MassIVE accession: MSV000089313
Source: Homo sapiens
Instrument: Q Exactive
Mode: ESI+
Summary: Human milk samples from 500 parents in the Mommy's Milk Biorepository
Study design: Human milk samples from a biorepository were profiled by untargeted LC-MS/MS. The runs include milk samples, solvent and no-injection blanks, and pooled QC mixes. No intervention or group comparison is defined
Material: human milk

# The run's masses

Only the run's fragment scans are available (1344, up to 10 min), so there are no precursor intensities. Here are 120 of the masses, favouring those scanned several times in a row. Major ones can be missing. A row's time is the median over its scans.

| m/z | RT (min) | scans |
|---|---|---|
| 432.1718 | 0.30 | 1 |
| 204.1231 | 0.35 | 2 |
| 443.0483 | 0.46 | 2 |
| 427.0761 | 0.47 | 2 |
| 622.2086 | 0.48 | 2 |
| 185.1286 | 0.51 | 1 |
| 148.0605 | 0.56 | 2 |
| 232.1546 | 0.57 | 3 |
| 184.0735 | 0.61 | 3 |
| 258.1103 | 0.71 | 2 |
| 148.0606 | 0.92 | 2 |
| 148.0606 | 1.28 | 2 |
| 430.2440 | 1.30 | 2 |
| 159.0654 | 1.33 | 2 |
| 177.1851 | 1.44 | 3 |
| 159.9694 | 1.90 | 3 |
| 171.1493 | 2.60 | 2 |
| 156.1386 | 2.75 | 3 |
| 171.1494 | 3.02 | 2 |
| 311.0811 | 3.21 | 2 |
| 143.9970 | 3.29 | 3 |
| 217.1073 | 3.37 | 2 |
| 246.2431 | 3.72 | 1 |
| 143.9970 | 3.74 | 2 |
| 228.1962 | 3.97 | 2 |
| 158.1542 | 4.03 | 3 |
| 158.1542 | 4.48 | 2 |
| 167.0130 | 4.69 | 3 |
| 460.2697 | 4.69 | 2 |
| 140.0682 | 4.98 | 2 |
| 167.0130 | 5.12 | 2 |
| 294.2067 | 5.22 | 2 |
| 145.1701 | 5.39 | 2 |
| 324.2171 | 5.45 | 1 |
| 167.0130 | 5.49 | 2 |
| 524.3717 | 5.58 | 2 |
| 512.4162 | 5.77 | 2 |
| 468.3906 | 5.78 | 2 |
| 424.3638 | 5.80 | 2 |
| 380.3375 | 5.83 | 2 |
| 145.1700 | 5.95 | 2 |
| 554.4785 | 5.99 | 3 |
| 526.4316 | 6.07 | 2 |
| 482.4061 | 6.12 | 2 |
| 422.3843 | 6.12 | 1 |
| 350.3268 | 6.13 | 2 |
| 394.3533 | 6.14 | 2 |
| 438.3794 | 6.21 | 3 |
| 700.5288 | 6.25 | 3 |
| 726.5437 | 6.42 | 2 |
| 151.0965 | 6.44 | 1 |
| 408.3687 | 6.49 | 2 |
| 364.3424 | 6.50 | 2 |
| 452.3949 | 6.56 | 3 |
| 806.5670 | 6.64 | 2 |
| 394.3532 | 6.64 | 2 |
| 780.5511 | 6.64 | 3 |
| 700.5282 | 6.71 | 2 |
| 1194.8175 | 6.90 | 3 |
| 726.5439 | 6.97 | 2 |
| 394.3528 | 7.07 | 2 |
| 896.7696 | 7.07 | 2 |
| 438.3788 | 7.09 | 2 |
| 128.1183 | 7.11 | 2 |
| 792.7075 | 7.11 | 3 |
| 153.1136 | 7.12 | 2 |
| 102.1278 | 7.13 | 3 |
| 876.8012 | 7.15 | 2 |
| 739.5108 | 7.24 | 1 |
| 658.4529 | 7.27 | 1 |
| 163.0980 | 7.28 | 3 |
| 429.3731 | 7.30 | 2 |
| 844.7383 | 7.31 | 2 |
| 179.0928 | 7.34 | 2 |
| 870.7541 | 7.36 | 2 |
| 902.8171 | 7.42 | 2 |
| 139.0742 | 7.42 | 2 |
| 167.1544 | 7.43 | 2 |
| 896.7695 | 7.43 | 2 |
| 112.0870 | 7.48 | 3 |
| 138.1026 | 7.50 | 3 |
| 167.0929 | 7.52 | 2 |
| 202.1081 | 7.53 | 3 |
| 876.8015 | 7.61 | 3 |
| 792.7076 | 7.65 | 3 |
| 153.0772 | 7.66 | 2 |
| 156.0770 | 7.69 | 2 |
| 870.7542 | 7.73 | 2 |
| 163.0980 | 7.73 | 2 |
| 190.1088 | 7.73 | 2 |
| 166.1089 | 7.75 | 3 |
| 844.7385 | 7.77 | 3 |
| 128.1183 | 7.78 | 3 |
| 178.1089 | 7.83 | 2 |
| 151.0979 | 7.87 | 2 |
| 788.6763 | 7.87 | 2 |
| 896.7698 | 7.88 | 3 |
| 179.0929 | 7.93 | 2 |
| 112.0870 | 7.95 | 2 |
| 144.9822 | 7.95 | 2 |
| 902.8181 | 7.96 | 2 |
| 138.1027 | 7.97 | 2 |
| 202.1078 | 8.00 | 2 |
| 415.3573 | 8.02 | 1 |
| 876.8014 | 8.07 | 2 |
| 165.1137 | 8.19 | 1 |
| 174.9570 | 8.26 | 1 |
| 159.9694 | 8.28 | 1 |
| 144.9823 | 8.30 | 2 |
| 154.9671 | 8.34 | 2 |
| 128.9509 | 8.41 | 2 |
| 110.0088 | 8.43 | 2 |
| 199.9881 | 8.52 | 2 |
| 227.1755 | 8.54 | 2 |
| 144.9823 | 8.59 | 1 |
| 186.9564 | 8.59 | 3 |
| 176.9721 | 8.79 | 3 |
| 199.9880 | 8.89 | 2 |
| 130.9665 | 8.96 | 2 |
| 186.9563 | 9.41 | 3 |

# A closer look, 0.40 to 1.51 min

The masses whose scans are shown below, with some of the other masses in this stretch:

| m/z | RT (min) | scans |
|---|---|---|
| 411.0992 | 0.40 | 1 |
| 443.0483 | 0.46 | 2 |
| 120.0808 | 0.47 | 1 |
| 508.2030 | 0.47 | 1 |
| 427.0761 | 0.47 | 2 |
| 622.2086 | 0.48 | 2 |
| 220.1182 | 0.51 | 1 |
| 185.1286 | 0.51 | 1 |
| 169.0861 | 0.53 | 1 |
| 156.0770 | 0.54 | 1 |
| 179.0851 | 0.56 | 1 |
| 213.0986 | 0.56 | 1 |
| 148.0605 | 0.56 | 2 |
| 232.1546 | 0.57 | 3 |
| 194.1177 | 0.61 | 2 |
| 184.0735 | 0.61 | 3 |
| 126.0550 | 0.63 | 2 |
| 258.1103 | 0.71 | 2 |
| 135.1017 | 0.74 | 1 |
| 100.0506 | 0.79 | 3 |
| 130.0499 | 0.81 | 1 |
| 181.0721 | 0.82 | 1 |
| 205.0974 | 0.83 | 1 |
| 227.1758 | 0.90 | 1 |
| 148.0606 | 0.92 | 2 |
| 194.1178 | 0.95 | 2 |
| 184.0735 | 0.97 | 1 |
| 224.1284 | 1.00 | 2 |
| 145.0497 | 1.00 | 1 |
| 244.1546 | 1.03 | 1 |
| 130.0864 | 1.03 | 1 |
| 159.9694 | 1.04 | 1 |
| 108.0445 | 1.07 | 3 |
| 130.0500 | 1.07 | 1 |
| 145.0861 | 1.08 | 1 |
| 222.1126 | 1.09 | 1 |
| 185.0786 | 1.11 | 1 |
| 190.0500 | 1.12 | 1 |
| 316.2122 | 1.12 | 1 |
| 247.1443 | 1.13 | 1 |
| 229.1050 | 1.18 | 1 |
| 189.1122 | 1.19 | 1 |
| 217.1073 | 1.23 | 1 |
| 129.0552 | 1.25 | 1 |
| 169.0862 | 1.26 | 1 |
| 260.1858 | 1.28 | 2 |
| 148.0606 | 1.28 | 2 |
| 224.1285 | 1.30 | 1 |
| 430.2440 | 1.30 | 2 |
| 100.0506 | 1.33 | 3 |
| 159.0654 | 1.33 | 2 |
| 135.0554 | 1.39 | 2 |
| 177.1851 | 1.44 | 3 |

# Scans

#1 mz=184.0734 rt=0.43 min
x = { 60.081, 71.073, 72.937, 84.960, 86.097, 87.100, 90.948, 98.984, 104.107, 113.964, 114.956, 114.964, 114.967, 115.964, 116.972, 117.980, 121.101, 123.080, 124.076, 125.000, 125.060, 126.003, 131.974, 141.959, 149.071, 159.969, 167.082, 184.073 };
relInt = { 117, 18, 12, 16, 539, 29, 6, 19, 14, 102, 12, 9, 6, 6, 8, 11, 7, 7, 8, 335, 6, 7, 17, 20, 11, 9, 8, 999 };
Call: Phosphocholine, C5H14NO4P, [M+H]+, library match (level 2). SMILES C[N+](C)(C)CCOP(=O)([O-])O. (Organonitrogen compounds).
Assigned peaks:
60.081 C3H10N+ protonated trimethylamine
86.097 C5H12N+
98.984 H4O4P+
125.000 C2H6O4P+
184.073 C5H15NO4P+ (precursor)

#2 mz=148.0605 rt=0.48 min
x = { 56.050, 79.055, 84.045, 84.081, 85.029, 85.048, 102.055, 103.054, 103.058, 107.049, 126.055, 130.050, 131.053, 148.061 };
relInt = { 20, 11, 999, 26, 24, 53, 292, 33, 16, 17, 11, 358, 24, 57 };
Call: Neutral formula C5H9NO4 ([M+H]+); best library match glutamic acid, SMILES NC(CCC(=O)O)C(=O)O. Class: Organic acids and derivatives / Carboxylic acids and derivatives.
Assigned peaks:
56.050 C3H6N+
84.045 C4H6NO+
85.029 C4H5O2+
102.055 C4H8NO2+
130.050 C5H8NO3+
148.061 C5H10NO4+ (precursor)

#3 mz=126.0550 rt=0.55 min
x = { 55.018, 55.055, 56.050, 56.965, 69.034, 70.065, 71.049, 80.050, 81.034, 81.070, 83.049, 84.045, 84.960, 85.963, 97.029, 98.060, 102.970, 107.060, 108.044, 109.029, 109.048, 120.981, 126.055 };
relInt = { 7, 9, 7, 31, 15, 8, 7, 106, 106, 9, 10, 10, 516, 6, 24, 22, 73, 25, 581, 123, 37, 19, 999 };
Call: C6H8NO2+; most likely C6H7NO2 as [M+H]+. No structure assigned. (p = 0.96). Likely class: Phenols.
Structure candidates for C6H7NO2 [M+H]+, most likely first:
4-aminobenzene-1,3-diol, Nc1ccc(O)cc1O 11%
4-Aminocatechol, Nc1ccc(O)c(O)c1 11%
3-aminobenzene-1,2-diol, Nc1cccc(O)c1O 7%
2-aminobenzene-1,3-diol, Nc1c(O)cccc1O 5%
aminohydroquinone, Nc1cc(O)ccc1O 4%
none of these 62%
Assigned peaks:
80.050 C5H6N+
81.034 C5H5O+
97.029 C5H5O2+
108.044 C6H6NO+
109.029 C6H5O2+
126.055 C6H8NO2+ (precursor)

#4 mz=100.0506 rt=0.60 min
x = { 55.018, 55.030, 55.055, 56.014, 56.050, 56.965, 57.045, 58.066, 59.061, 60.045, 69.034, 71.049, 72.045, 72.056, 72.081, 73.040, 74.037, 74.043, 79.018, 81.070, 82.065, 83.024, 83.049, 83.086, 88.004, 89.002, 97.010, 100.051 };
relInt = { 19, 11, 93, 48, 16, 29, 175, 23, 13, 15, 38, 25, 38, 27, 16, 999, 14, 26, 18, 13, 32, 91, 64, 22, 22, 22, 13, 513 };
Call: C3H6N3O+; most likely C3H5N3O as [M+H]+. No structure assigned. (p = 0.98).
Structure candidates for C3H5N3O [M+H]+, most likely first:
cyanomethylurea, N#CCNC(N)=O 13%
5-amino-1H-imidazol-4-ol, Nc1[nH]cnc1O 7%
N=C1OC(=N)C1N (in silico) 6%
4-amino-1,3-dihydroimidazol-2-one, Nc1c[nH]c(=O)[nH]1 5%
2,5-dihydro-1H-1,3,5-triazin-6-one, O=C1NC=NCN1 5%
none of these 64%
Assigned peaks:
56.014 C2H2NO+
57.045 C2H5N2+
73.040 C2H5N2O+
83.024 C3H3N2O+
100.051 C3H6N3O+ (precursor)

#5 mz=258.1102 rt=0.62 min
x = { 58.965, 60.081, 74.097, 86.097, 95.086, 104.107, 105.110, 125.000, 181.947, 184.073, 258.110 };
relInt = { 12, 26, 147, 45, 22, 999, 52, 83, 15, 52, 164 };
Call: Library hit: Glycero-3-phosphocholine; C8H20NO6P; [M+H]+; O(CC(O)CO)P(=O)([O-])OCC[N+](C)(C)C. Compound class: Lipids and lipid-like molecules > Glycerophospholipids.
Assigned peaks:
60.081 C3H10N+
86.097 C5H12N+
104.107 C5H14NO+
125.000 C2H6O4P+
184.073 C5H15NO4P+
258.110 C8H21NO6P+ (precursor)

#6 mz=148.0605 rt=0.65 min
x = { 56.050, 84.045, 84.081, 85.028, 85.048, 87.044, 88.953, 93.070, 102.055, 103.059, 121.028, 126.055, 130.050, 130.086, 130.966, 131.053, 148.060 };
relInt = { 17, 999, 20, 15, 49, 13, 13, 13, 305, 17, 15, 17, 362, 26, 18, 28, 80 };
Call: Level 2: glutamic acid | C5H9NO4 | [M+H]+ | NC(CCC(=O)O)C(=O)O. (Organic acids and derivatives > Carboxylic acids and derivatives).
Assigned peaks:
56.050 C3H6N+
84.045 C4H6NO+
85.028 C4H5O2+
102.055 C4H8NO2+
130.050 C5H8NO3+
148.060 C5H10NO4+ (precursor)

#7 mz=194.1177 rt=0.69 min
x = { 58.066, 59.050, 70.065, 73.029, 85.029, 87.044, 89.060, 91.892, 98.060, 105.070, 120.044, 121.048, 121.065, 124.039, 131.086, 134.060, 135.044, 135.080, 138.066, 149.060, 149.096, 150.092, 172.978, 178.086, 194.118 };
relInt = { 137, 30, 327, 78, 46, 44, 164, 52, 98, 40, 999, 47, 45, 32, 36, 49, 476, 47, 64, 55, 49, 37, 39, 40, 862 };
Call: The ion is C11H16NO2+. (p = 1.00).
Structure candidates for C11H15NO2 [M+H]+, most likely first:
Butyl anthranilate, CCCCOC(=O)c1ccccc1N 36%
Isobutyl anthranilate, CC(C)COC(=O)c1ccccc1N 8%
none of these 56%
Assigned peaks:
58.066 C3H8N+
70.065 C4H8N+
73.029 C3H5O2+
85.029 C4H5O2+
87.044 C4H7O2+
98.060 C5H8NO+
120.044 C7H6NO+
121.065 C8H9O+
134.060 C8H8NO+
135.044 C8H7O2+
135.080 C9H11O+
149.060 C9H9O2+
149.096 C10H13O+
178.086 C10H12NO2+
194.118 C11H16NO2+ (precursor)

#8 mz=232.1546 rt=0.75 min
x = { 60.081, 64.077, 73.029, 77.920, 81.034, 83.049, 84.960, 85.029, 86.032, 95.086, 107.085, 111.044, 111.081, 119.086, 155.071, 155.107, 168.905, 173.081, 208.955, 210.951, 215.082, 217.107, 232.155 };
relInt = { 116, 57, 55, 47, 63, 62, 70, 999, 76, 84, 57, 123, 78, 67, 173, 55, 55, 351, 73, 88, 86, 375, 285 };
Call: Level 3: CAR 4:0 | C11H21NO4 | [M+H]+.
Assigned peaks:
60.081 C3H10N+
73.029 C3H5O2+
81.034 C5H5O+
83.049 C5H7O+
85.029 C4H5O2+
95.086 C7H11+
107.085 C8H11+
111.044 C6H7O2+
111.081 C7H11O+
119.086 C9H11+
155.071 C8H11O3+
155.107 C9H15O2+
173.081 C8H13O4+
232.155 C11H22NO4+ (precursor)

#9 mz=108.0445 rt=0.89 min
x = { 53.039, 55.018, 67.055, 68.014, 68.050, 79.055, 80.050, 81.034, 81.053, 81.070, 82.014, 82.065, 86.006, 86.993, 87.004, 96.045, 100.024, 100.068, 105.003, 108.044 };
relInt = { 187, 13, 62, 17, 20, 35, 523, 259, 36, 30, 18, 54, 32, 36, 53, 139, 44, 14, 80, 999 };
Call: The ion is C6H6NO+. (p = 0.99).
Structure candidates, most likely first:
3-amino-4-hydroxycyclohexa-2,5-dien-1-one, NC1=CC(=O)C=CC1O as [M+H-H2O]+ 18%
Pyridine-3-carbaldehyde, O=Cc1cccnc1 as [M+H]+ 5%
none of these 77%
Assigned peaks:
53.039 C4H5+
80.050 C5H6N+
81.034 C5H5O+
108.044 C6H6NO+ (precursor)

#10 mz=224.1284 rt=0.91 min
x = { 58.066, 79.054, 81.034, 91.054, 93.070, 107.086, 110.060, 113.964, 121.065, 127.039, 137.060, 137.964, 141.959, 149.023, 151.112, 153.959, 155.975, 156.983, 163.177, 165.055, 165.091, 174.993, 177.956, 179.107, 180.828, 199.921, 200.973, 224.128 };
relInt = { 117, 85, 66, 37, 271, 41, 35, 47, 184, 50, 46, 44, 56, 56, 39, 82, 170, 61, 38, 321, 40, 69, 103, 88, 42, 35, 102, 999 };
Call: The ion is C12H18NO3+. (p = 1.00).
Assigned peaks:
58.066 C3H8N+
79.054 C6H7+
81.034 C5H5O+
91.054 C7H7+
93.070 C7H9+
107.086 C8H11+
110.060 C6H8NO+
121.065 C8H9O+
127.039 C6H7O3+
137.060 C8H9O2+
151.112 C10H15O+
165.055 C9H9O3+
165.091 C10H13O2+
179.107 C11H15O2+
224.128 C12H18NO3+ (precursor)

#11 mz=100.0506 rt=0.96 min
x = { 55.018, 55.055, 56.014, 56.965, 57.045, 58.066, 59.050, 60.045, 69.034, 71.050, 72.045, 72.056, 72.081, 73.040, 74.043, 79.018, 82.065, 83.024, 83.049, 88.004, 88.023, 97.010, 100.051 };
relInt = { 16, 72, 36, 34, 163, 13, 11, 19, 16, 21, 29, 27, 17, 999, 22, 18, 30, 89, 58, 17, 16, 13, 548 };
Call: C3H6N3O+; most likely C3H5N3O as [M+H]+. No structure assigned. (p = 0.98).
Structure candidates for C3H5N3O [M+H]+, most likely first:
cyanomethylurea, N#CCNC(N)=O 13%
5-amino-1H-imidazol-4-ol, Nc1[nH]cnc1O 7%
N=C1OC(=N)C1N (in silico) 6%
4-amino-1,3-dihydroimidazol-2-one, Nc1c[nH]c(=O)[nH]1 5%
2,5-dihydro-1H-1,3,5-triazin-6-one, O=C1NC=NCN1 5%
none of these 64%
Assigned peaks:
57.045 C2H5N2+
73.040 C2H5N2O+
83.024 C3H3N2O+
100.051 C3H6N3O+ (precursor)

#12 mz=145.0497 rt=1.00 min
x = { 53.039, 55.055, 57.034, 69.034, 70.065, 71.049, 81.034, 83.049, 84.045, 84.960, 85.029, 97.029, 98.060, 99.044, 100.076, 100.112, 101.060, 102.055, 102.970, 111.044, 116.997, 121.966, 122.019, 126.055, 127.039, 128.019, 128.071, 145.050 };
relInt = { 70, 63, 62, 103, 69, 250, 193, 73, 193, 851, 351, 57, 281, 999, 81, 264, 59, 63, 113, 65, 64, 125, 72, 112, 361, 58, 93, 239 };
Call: The ion is C6H9O4+. (p = 1.00).
Assigned peaks:
53.039 C4H5+
55.055 C4H7+
57.034 C3H5O+
69.034 C4H5O+
71.049 C4H7O+
81.034 C5H5O+
83.049 C5H7O+
85.029 C4H5O2+
97.029 C5H5O2+
99.044 C5H7O2+
101.060 C5H9O2+
127.039 C6H7O3+
145.050 C6H9O4+ (precursor)

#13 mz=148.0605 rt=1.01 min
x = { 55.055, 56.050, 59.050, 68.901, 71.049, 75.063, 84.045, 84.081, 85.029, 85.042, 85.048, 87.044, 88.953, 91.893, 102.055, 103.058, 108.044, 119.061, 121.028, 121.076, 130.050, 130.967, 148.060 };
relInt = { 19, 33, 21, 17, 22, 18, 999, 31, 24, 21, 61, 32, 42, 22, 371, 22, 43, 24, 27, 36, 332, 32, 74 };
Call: glutamic acid, C5H9NO4, [M+H]+, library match (level 2). SMILES NC(CCC(=O)O)C(=O)O. (Organic acids and derivatives / Carboxylic acids and derivatives).
Assigned peaks:
56.050 C3H6N+
84.045 C4H6NO+
85.029 C4H5O2+
102.055 C4H8NO2+
130.050 C5H8NO3+
148.060 C5H10NO4+ (precursor)

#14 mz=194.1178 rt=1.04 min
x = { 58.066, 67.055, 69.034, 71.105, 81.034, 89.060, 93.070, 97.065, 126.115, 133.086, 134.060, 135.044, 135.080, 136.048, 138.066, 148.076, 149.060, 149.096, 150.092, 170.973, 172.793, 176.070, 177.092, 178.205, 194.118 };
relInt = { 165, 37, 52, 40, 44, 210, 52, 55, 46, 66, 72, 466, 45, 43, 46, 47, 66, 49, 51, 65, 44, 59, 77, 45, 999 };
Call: The ion is C11H16NO2+. (p = 0.95).
Structure candidates, most likely first:
1,3-Benzodioxolylbutanamine, CCC(N)Cc1ccc2c(c1)OCO2 as [M+H]+ 13%
cyclopropyl-(4-methoxyphenyl)methanone, COc1ccc(C(=O)C2CC2)cc1 as [M+NH4]+ 12%
none of these 75%
Assigned peaks:
58.066 C3H8N+
67.055 C5H7+
69.034 C4H5O+
81.034 C5H5O+
93.070 C7H9+
97.065 C6H9O+
134.060 C8H8NO+
135.044 C8H7O2+
135.080 C9H11O+
148.076 C9H10NO+
149.060 C9H9O2+
149.096 C10H13O+
150.092 C9H12NO+
177.092 C11H13O2+
194.118 C11H16NO2+ (precursor)

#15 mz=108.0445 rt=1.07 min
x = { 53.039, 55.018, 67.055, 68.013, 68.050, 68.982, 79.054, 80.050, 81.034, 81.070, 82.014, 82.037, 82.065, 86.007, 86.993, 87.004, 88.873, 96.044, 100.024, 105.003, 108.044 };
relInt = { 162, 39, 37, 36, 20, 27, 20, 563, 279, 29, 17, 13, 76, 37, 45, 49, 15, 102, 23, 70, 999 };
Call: The ion is C6H6NO+. (p = 0.99).
Structure candidates, most likely first:
3-amino-4-hydroxycyclohexa-2,5-dien-1-one, NC1=CC(=O)C=CC1O as [M+H-H2O]+ 18%
Pyridine-3-carbaldehyde, O=Cc1cccnc1 as [M+H]+ 5%
none of these 77%
Assigned peaks:
53.039 C4H5+
55.018 C3H3O+
68.013 C3H2NO+
80.050 C5H6N+
81.034 C5H5O+
108.044 C6H6NO+ (precursor)

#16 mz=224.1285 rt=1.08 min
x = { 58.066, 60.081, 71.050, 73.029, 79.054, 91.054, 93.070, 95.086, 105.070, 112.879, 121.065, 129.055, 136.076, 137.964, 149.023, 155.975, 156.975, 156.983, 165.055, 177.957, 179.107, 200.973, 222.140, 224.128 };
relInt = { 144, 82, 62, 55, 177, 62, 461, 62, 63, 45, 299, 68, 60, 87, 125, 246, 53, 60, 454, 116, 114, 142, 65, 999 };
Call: The ion is C12H18NO3+. (p = 1.00).
Assigned peaks:
58.066 C3H8N+
60.081 C3H10N+
71.050 C4H7O+
73.029 C3H5O2+
79.054 C6H7+
91.054 C7H7+
93.070 C7H9+
95.086 C7H11+
105.070 C8H9+
121.065 C8H9O+
129.055 C6H9O3+
136.076 C8H10NO+
165.055 C9H9O3+
179.107 C11H15O2+
224.128 C12H18NO3+ (precursor)

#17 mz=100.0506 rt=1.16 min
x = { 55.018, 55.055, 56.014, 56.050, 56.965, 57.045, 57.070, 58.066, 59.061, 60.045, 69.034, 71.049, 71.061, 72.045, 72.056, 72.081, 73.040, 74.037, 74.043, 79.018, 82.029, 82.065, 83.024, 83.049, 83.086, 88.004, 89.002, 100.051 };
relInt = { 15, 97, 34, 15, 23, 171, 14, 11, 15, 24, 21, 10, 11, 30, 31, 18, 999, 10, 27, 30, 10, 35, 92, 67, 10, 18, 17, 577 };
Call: C3H6N3O+; most likely C3H5N3O as [M+H]+. No structure assigned. (p = 0.98).
Structure candidates for C3H5N3O [M+H]+, most likely first:
cyanomethylurea, N#CCNC(N)=O 13%
5-amino-1H-imidazol-4-ol, Nc1[nH]cnc1O 7%
N=C1OC(=N)C1N (in silico) 6%
4-amino-1,3-dihydroimidazol-2-one, Nc1c[nH]c(=O)[nH]1 5%
2,5-dihydro-1H-1,3,5-triazin-6-one, O=C1NC=NCN1 5%
none of these 64%
Assigned peaks:
57.045 C2H5N2+
73.040 C2H5N2O+
83.024 C3H3N2O+
100.051 C3H6N3O+ (precursor)

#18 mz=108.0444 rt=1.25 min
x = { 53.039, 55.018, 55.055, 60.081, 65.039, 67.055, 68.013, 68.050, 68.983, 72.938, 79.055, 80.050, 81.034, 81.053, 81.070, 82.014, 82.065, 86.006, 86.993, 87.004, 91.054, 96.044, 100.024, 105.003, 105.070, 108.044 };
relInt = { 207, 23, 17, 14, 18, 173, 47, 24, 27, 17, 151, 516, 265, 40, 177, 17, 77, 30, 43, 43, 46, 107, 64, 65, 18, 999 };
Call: The ion is C6H6NO+. (p = 0.99).
Structure candidates, most likely first:
3-amino-4-hydroxycyclohexa-2,5-dien-1-one, NC1=CC(=O)C=CC1O as [M+H-H2O]+ 18%
Pyridine-3-carbaldehyde, O=Cc1cccnc1 as [M+H]+ 5%
none of these 77%
Assigned peaks:
53.039 C4H5+
55.018 C3H3O+
68.013 C3H2NO+
80.050 C5H6N+
81.034 C5H5O+
108.044 C6H6NO+ (precursor)

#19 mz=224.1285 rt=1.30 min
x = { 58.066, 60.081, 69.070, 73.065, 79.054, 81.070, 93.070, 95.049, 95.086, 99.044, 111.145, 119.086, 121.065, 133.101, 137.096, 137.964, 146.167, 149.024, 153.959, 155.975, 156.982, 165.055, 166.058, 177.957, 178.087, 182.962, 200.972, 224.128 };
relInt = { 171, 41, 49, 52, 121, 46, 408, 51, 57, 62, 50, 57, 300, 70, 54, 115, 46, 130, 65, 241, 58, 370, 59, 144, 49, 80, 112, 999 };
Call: The ion is C12H18NO3+. (p = 1.00).
Assigned peaks:
58.066 C3H8N+
60.081 C3H10N+
69.070 C5H9+
73.065 C4H9O+
79.054 C6H7+
81.070 C6H9+
93.070 C7H9+
95.049 C6H7O+
95.086 C7H11+
99.044 C5H7O2+
119.086 C9H11+
121.065 C8H9O+
133.101 C10H13+
137.096 C9H13O+
165.055 C9H9O3+
178.087 C10H12NO2+
224.128 C12H18NO3+ (precursor)

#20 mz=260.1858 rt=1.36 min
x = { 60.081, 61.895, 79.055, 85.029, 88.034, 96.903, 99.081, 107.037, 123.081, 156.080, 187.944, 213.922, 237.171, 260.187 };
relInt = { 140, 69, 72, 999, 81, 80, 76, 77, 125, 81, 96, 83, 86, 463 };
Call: The ion is C13H26NO4+. (p = 0.95).
Assigned peaks:
60.081 C3H10N+
79.055 C6H7+
85.029 C4H5O2+
99.081 C6H11O+
123.081 C8H11O+
260.187 C13H26NO4+ (precursor)

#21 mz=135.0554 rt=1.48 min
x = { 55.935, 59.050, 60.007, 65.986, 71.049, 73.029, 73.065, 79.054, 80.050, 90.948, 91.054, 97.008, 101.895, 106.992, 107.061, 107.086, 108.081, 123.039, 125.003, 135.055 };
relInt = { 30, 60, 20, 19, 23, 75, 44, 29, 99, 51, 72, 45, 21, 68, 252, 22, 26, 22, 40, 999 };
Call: The ion is C7H7N2O+.

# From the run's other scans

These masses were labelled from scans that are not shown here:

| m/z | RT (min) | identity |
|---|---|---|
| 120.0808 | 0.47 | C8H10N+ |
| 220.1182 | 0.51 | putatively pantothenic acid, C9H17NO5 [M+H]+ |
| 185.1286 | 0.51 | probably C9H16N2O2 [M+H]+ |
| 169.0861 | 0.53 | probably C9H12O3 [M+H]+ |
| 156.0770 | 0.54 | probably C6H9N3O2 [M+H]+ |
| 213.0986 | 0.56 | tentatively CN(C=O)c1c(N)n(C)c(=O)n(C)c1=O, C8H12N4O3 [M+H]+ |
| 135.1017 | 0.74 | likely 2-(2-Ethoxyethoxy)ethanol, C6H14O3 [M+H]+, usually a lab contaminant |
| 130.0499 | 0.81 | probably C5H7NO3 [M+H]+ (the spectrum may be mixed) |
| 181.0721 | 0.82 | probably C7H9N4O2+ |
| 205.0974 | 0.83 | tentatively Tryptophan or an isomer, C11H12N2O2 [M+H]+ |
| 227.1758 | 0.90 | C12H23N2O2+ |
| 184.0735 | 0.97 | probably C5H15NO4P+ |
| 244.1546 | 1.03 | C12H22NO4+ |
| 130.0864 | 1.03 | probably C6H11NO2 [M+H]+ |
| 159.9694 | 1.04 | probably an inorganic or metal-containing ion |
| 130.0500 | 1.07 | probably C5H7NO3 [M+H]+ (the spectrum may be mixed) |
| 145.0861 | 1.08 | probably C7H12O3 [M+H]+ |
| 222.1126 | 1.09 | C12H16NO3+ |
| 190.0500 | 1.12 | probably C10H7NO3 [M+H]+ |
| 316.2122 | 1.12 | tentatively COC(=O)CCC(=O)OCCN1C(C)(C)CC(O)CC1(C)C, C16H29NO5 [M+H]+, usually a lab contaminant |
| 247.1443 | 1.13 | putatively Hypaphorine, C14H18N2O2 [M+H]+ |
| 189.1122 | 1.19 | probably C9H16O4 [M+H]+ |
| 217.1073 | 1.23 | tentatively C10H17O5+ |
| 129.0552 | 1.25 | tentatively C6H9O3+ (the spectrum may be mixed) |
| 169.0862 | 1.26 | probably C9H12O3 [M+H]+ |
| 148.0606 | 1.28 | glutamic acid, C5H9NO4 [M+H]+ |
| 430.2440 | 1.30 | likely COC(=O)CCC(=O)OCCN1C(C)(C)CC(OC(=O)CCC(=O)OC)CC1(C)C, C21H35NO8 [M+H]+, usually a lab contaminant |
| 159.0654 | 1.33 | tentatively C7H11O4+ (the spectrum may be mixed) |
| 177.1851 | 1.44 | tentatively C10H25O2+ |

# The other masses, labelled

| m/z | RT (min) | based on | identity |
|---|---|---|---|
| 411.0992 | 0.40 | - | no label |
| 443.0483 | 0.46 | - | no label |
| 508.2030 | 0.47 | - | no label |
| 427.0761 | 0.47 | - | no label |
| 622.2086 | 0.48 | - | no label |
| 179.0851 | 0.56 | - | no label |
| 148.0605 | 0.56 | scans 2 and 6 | putatively glutamic acid, C5H9NO4 [M+H]+ |
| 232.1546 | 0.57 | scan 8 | CAR 4:0, C11H21NO4 [M+H]+ |
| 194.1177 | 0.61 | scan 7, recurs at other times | C11H16NO2+ (perhaps background, or a peak's tail) |
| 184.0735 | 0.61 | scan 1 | putatively Phosphocholine, C5H14NO4P [M+H]+ |
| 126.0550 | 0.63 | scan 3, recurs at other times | probably C6H7NO2 [M+H]+ (perhaps background, or a peak's tail) |
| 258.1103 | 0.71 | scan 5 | putatively Glycero-3-phosphocholine, C8H20NO6P [M+H]+ |
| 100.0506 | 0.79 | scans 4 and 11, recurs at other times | probably C3H5N3O [M+H]+ (perhaps background, or a peak's tail) |
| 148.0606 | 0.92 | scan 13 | putatively glutamic acid, C5H9NO4 [M+H]+ |
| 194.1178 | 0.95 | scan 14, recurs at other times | C11H16NO2+ (perhaps background, or a peak's tail) |
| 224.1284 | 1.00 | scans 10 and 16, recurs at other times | C12H18NO3+ (perhaps background, or a peak's tail) |
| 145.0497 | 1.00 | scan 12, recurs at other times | C6H9O4+ (perhaps background, or a peak's tail) |
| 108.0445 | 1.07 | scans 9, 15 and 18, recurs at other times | C6H6NO+ (perhaps background, or a peak's tail) |
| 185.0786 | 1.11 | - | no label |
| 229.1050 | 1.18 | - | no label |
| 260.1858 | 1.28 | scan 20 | C13H26NO4+ |
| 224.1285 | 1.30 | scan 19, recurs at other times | C12H18NO3+ (perhaps background, or a peak's tail) |
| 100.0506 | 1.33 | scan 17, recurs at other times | probably C3H5N3O [M+H]+ (perhaps background, or a peak's tail) |
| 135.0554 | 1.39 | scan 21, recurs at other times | probably C7H7N2O+ (perhaps background, or a peak's tail) |